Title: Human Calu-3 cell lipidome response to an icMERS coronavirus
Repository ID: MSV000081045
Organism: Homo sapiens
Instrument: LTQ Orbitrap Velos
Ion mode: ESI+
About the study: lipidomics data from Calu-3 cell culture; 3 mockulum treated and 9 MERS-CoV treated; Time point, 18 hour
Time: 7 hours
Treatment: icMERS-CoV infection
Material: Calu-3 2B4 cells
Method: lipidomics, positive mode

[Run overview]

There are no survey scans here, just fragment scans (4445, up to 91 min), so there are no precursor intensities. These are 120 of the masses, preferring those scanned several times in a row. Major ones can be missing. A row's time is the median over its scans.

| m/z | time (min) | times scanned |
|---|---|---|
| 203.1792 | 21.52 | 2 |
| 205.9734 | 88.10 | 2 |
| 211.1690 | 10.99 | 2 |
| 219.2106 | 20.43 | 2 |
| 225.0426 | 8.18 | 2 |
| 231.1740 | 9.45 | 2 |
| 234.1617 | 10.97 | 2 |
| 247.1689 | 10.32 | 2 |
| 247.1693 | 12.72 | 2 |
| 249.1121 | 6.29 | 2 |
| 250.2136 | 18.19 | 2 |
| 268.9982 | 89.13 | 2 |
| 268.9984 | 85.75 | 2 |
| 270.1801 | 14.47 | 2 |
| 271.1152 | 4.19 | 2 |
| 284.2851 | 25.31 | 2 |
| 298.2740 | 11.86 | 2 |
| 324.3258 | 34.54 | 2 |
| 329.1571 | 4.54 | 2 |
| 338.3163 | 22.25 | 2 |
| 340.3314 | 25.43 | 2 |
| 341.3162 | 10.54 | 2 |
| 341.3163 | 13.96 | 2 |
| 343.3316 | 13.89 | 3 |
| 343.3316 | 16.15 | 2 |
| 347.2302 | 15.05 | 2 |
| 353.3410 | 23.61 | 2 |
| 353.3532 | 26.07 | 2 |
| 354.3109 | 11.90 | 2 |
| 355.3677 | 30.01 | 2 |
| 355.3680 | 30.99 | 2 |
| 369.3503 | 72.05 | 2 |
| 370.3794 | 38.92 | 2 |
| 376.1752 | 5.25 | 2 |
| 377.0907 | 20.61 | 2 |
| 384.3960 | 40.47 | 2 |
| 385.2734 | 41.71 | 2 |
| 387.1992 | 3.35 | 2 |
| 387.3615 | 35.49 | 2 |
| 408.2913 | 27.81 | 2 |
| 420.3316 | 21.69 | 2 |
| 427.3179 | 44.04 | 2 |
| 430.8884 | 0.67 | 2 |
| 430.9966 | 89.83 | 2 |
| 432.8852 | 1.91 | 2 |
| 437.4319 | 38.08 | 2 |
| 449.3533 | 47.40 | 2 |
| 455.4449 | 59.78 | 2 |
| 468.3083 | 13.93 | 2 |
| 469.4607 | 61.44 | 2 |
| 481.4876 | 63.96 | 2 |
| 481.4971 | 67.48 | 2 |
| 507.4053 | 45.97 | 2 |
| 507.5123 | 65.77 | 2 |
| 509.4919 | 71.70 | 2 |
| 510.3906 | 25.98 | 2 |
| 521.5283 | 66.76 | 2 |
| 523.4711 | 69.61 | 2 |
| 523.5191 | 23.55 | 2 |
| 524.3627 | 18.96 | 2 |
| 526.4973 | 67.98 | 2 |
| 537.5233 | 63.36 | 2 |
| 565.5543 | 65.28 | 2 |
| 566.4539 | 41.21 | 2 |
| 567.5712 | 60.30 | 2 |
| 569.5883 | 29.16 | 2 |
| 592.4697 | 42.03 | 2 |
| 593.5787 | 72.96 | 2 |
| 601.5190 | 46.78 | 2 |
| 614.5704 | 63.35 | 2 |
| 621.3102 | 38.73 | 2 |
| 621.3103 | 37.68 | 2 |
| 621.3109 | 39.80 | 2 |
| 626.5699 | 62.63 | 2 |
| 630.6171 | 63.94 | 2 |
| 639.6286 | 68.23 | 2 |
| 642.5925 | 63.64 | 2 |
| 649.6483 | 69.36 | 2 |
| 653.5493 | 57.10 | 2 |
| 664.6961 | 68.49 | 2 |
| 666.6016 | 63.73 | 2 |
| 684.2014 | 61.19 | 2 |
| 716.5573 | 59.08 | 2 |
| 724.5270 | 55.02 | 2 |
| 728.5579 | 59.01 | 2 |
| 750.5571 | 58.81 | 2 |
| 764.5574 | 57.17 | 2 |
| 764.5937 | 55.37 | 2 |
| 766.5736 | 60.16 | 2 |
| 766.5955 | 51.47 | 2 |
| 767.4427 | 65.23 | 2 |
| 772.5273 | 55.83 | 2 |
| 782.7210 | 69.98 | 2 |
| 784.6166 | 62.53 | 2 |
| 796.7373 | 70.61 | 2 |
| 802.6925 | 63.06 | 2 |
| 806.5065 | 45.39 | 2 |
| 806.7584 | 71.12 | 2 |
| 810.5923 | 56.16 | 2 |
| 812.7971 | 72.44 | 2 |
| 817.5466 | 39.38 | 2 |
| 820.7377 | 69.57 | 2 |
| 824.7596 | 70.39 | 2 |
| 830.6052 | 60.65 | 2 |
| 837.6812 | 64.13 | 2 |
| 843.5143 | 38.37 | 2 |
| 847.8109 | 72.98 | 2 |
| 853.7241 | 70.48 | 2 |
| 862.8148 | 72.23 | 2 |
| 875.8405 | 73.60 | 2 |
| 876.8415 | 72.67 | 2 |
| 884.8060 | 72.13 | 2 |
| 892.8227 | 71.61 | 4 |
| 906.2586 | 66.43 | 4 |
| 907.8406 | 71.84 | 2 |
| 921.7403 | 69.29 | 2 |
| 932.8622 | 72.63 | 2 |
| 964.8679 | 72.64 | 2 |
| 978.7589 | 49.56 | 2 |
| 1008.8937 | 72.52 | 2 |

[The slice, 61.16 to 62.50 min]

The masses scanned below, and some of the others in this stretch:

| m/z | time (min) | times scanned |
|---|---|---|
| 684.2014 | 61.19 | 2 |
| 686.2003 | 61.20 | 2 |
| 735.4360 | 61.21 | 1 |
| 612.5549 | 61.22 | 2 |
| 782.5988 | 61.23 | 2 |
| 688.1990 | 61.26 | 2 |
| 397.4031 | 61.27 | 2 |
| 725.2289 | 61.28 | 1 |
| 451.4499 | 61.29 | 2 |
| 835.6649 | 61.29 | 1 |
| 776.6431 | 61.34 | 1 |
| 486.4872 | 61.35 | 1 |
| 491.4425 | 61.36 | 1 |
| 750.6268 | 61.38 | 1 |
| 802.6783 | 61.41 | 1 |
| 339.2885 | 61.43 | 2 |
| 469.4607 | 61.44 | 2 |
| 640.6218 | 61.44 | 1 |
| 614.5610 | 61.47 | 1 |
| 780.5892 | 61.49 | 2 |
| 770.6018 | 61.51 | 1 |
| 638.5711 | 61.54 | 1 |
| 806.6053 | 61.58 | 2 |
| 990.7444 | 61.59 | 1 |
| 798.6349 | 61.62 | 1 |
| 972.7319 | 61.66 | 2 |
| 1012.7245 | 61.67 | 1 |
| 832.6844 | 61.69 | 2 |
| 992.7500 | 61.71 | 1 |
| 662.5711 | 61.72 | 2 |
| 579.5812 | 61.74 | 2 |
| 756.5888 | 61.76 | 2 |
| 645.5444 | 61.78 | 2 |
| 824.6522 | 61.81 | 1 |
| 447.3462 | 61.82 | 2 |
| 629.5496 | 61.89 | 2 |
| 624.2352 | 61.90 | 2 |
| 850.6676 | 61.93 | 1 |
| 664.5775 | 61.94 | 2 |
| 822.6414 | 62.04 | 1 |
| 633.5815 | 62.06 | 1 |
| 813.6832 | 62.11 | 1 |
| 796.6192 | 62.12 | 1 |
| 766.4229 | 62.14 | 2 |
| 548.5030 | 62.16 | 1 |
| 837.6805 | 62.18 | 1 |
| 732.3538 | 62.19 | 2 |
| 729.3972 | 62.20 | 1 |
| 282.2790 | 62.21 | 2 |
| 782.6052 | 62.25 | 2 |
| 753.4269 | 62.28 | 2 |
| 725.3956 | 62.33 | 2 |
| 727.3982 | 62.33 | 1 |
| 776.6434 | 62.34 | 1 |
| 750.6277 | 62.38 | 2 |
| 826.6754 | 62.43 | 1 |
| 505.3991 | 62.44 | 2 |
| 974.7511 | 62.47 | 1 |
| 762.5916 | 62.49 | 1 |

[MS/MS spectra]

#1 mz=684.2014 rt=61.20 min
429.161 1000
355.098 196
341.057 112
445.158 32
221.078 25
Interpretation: Likely siloxane background ion. This scan alone may not settle the call. (p = 0.93)

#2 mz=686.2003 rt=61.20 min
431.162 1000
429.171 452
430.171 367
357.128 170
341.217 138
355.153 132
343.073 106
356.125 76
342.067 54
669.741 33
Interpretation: Likely siloxane background ion. This scan alone may not settle the call. (p = 0.93)

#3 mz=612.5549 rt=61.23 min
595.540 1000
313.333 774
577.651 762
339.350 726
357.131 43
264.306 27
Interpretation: Tentative composition C37H74NO5+. This scan alone may not settle the call. Some main peaks are unassigned, so the spectrum may be mixed.

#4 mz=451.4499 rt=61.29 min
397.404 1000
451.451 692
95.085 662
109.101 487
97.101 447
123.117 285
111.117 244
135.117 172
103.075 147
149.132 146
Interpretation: Tentative composition C30H59O2+. This ion alone may not settle the call. (p = 0.53).
Assigned peaks: 451.451: C30H59O2+ (precursor); 397.404: C26H53O2+ (C4H6 lost); 149.132: C11H17+; 135.117: C10H15+; 123.117: C9H15+; 111.117: C8H15+; 109.101: C8H13+; 103.075: C5H11O2+; 97.101: C7H13+; 95.085: C7H11+

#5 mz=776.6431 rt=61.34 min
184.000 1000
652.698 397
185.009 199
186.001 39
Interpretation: A weak lead: PC O-36:1, C44H88NO7P, [M+H]+. The selected precursor is its M+2 isotope peak. (p = 0.54)

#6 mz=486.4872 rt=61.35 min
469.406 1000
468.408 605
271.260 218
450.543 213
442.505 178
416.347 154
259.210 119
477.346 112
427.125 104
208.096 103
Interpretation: Tentative composition C30H64NO3+.

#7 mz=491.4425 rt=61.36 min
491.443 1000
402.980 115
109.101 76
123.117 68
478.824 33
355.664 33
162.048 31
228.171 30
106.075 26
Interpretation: Tentative composition C30H60NaO3+. This ion alone may not settle the call.

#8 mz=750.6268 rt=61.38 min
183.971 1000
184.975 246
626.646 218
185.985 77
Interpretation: Tentative composition C42H87NO7P+. The selected precursor is its M+2 isotope peak.

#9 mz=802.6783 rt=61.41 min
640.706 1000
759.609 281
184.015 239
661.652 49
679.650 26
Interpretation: Tentative composition C46H92NO9+. This scan alone may not settle the call.

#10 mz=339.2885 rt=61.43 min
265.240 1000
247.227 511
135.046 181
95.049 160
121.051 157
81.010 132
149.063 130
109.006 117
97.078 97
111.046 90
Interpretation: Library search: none. Formula: undetermined. Fragments with one fitting formula: 121.051 C5H5N4+, 95.049 C6H7O+.

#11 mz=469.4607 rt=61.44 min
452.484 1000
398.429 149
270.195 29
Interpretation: Tentative composition C30H61O3+. This scan alone may not settle the call.

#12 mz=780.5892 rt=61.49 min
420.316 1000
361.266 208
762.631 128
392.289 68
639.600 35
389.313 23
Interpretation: Tentative composition C45H83NO7P+. (p = 0.58)

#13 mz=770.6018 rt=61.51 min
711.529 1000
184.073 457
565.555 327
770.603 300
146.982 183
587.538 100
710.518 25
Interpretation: Tentative composition C42H86NNaO7P+. (p = 0.81). Class: Glycerophospholipids.
Assigned peaks: 770.603: C42H86NNaO7P+ (precursor); 711.529: C39H77NaO7P+ (C3H9N lost); 565.555: C37H73O3+; 146.982: C2H5NaO4P+

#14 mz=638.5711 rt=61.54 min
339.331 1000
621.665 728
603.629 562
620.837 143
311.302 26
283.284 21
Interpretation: Composition C39H76NO5+; not identified further. This scan alone may not settle the call. Some main peaks are unassigned, so the spectrum may be mixed.

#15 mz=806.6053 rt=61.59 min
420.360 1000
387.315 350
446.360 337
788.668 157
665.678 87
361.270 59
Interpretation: A weak lead: PE 42:4, C47H86NO8P, [M+H-H2O]+. (p = 0.59).
Assigned peaks: 420.360: C23H51NO3P+; 387.315: C25H41NO2+•

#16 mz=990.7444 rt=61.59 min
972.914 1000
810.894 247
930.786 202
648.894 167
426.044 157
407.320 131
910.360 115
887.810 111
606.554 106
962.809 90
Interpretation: Tentative composition C54H104NO14+. This ion alone may not settle the call. Some main peaks are unassigned, so the spectrum may be mixed.

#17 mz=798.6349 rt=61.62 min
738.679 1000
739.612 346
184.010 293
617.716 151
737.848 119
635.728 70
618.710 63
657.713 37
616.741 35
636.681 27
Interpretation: Tentative composition C46H89NO7P+. This scan alone may not settle the call. Some main peaks are unassigned, so the spectrum may be mixed.

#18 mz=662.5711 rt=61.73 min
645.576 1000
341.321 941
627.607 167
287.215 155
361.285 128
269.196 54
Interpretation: Tentative composition C41H76NO5+. This scan alone may not settle the call. Some main peaks are unassigned, so the spectrum may be mixed.

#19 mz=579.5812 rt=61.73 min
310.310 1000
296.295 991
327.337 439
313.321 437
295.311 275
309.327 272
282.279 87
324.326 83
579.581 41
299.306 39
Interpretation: [M+H]+ of C37H74N2O2; probably N-[2-(heptadecanoylamino)ethyl]octadecanamide, CCCCCCCCCCCCCCCCCC(=O)NCCNC(=O)CCCCCCCCCCCCCCCC or a near isomer. (p = 0.74). Class: Fatty Acyls.
Assigned peaks: 579.581: C37H75N2O2+ (precursor); 327.337: C20H43N2O+; 324.326: C21H42NO+; 313.321: C19H41N2O+; 310.310: C20H40NO+; 309.327: C20H41N2+; 296.295: C19H38NO+; 295.311: C19H39N2+; 282.279: C18H36NO+

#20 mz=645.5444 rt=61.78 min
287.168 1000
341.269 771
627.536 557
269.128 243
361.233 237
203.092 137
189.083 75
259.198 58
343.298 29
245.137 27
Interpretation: Composition C41H73O5+; not identified further. This scan alone may not settle the call.

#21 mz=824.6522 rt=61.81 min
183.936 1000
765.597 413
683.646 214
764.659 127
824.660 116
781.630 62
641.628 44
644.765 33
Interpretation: Tentative composition C48H91NO7P+. This scan alone may not settle the call. Some main peaks are unassigned, so the spectrum may be mixed.

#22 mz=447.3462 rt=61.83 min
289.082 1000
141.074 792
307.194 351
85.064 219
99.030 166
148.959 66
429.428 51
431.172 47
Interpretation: C28H47O4+; most likely C28H46O4 as [M+H]+. No structure assigned. Some main peaks are unassigned, so the spectrum may be mixed.

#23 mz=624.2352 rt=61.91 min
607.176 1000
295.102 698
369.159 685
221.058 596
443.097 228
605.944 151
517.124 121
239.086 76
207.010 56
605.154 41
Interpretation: Likely siloxane background ion. This scan alone may not settle the call. (p = 0.93)

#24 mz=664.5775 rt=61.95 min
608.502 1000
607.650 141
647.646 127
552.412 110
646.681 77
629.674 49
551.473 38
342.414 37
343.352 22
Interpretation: Likely inorganic or metal-containing ion. (p = 0.65)

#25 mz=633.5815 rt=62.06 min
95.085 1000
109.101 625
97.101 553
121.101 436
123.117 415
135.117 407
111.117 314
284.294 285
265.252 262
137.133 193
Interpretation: Tentative composition C41H77O4+. (p = 0.81).
Assigned peaks: 265.252: C18H33O+; 137.133: C10H17+; 135.117: C10H15+; 123.117: C9H15+; 121.101: C9H13+; 111.117: C8H15+; 109.101: C8H13+; 97.101: C7H13+; 95.085: C7H11+

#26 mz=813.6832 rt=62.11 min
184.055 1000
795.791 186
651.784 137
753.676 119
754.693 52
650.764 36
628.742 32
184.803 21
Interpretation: Tentative composition C47H94N2O6P+. This scan alone may not settle the call. Some main peaks are unassigned, so the spectrum may be mixed.

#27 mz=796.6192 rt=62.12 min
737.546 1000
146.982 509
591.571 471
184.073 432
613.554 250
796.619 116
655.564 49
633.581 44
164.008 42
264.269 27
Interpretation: Tentative composition C44H88NNaO7P+. (p = 0.80). Class: Glycerophospholipids.
Assigned peaks: 796.619: C44H88NNaO7P+ (precursor); 737.546: C41H79NaO7P+ (C3H9N lost); 164.008: C2H8NNaO4P+; 146.982: C2H5NaO4P+

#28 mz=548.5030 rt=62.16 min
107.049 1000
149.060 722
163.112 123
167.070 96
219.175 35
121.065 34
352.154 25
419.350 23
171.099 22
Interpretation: [M+NH4]+ of C35H62O3; probably Irganox 1076, CCCCCCCCCCCCCCCCCCOC(=O)CCc1cc(C(C)(C)C)c(O)c(C(C)(C)C)c1 or a near isomer. (p = 0.81). Class: Fatty Acyls.
Assigned peaks: 167.070: C9H11O3+; 163.112: C11H15O+; 149.060: C9H9O2+; 107.049: C7H7O+

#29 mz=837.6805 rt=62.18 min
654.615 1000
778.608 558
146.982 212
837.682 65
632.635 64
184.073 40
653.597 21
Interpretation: Probably SM 42:1;O2, C47H95N2O6P, as [M+Na]+. (p = 0.83).
Assigned peaks: 837.682: C47H95N2NaO6P+ (precursor); 778.608: C44H86NNaO6P+ (C3H9N lost); 146.982: C2H5NaO4P+

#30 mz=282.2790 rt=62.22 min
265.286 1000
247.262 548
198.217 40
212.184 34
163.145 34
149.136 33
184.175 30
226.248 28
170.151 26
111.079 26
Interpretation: Tentative composition C18H36NO+. Some main peaks are unassigned, so the spectrum may be mixed.

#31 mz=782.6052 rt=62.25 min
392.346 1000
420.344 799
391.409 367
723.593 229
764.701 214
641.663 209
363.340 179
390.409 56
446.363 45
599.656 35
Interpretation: Composition C45H85NO7P+; not identified further. This scan alone may not settle the call.

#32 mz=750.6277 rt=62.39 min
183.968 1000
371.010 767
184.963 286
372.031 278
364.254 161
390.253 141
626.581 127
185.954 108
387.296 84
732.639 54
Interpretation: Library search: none. Candidate ion formulas, none certain: C42H90NO5P2+ 0.09.

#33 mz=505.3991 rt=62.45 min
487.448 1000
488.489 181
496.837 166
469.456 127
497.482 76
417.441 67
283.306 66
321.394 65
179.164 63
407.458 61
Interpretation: Tentative composition C30H53N2O4+. This scan alone may not settle the call.

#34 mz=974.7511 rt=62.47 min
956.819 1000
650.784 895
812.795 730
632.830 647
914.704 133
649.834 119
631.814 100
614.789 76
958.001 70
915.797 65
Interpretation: Tentative composition C54H104NO13+. This scan alone may not settle the call. Some main peaks are unassigned, so the spectrum may be mixed.

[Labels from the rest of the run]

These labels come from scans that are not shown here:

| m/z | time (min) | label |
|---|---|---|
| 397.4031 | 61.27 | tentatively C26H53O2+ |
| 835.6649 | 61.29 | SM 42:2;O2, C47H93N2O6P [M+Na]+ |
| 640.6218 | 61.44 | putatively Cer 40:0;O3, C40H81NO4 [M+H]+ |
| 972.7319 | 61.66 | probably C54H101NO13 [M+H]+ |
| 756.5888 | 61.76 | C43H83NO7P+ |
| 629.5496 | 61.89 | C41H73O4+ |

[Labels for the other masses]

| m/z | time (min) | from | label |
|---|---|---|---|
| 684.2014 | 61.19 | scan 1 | probably a siloxane background ion |
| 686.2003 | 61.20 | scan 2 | probably a siloxane background ion |
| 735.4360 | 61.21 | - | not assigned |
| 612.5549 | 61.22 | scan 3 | tentatively C37H74NO5+ (the spectrum may be mixed) |
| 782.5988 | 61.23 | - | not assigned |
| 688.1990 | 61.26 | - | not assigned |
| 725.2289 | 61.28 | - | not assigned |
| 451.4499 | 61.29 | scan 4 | tentatively C30H59O2+ |
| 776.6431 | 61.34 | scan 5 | perhaps an isotope peak of C44H89NO7P+ |
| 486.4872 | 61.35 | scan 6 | tentatively C30H64NO3+ |
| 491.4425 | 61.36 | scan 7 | tentatively C30H60NaO3+ |
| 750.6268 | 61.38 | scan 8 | perhaps an isotope peak of C42H87NO7P+ |
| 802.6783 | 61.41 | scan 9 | tentatively C46H92NO9+ |
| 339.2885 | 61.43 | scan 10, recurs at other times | not assigned (perhaps background, or a peak's tail) |
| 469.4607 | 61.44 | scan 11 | tentatively C30H61O3+ |
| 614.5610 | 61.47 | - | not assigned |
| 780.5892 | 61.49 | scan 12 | tentatively C45H83NO7P+ |
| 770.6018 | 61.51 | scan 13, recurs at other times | tentatively C42H86NNaO7P+ (perhaps background, or a peak's tail) |
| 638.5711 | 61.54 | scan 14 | probably C39H76NO5+ (the spectrum may be mixed) |
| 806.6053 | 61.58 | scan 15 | tentatively PE 42:4, C47H86NO8P [M+H-H2O]+ |
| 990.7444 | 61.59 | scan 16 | tentatively C54H104NO14+ (the spectrum may be mixed) |
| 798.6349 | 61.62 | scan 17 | tentatively C46H89NO7P+ (the spectrum may be mixed) |
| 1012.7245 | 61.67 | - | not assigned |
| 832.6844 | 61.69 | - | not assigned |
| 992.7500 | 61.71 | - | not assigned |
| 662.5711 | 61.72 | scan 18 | tentatively C41H76NO5+ (the spectrum may be mixed) |
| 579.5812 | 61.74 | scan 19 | likely N-[2-(heptadecanoylamino)ethyl]octadecanamide or an isomer, C37H74N2O2 [M+H]+, usually a lab contaminant |
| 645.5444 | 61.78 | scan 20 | probably C41H73O5+ |
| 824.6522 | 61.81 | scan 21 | tentatively C48H91NO7P+ (the spectrum may be mixed) |
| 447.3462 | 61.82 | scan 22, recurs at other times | probably C28H46O4 [M+H]+ (the spectrum may be mixed) (perhaps background, or a peak's tail) |
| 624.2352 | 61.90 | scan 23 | probably a siloxane background ion |
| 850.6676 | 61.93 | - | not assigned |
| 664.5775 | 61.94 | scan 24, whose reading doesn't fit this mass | not assigned |
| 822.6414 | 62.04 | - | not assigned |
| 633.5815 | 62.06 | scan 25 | tentatively C41H77O4+ |
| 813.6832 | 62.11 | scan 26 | tentatively C47H94N2O6P+ (the spectrum may be mixed) |
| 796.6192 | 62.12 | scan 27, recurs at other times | tentatively C44H88NNaO7P+ (perhaps background, or a peak's tail) |
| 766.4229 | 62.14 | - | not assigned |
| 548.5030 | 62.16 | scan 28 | likely Irganox 1076 or an isomer, C35H62O3 [M+NH4]+, usually a lab contaminant |
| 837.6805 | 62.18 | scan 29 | likely SM 42:1;O2, C47H95N2O6P [M+Na]+ |
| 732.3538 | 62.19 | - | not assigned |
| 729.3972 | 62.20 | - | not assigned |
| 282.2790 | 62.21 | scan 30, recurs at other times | tentatively C18H36NO+ (the spectrum may be mixed) (perhaps background, or a peak's tail) |
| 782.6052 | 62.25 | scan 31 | probably C45H85NO7P+ |
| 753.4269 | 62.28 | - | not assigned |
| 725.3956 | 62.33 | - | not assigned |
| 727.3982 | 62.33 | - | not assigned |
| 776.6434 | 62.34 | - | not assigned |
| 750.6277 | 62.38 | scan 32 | not assigned |
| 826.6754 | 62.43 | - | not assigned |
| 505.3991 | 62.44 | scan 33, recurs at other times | tentatively C30H53N2O4+ (perhaps background, or a peak's tail) |
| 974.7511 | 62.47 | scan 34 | tentatively C54H104NO13+ (the spectrum may be mixed) |
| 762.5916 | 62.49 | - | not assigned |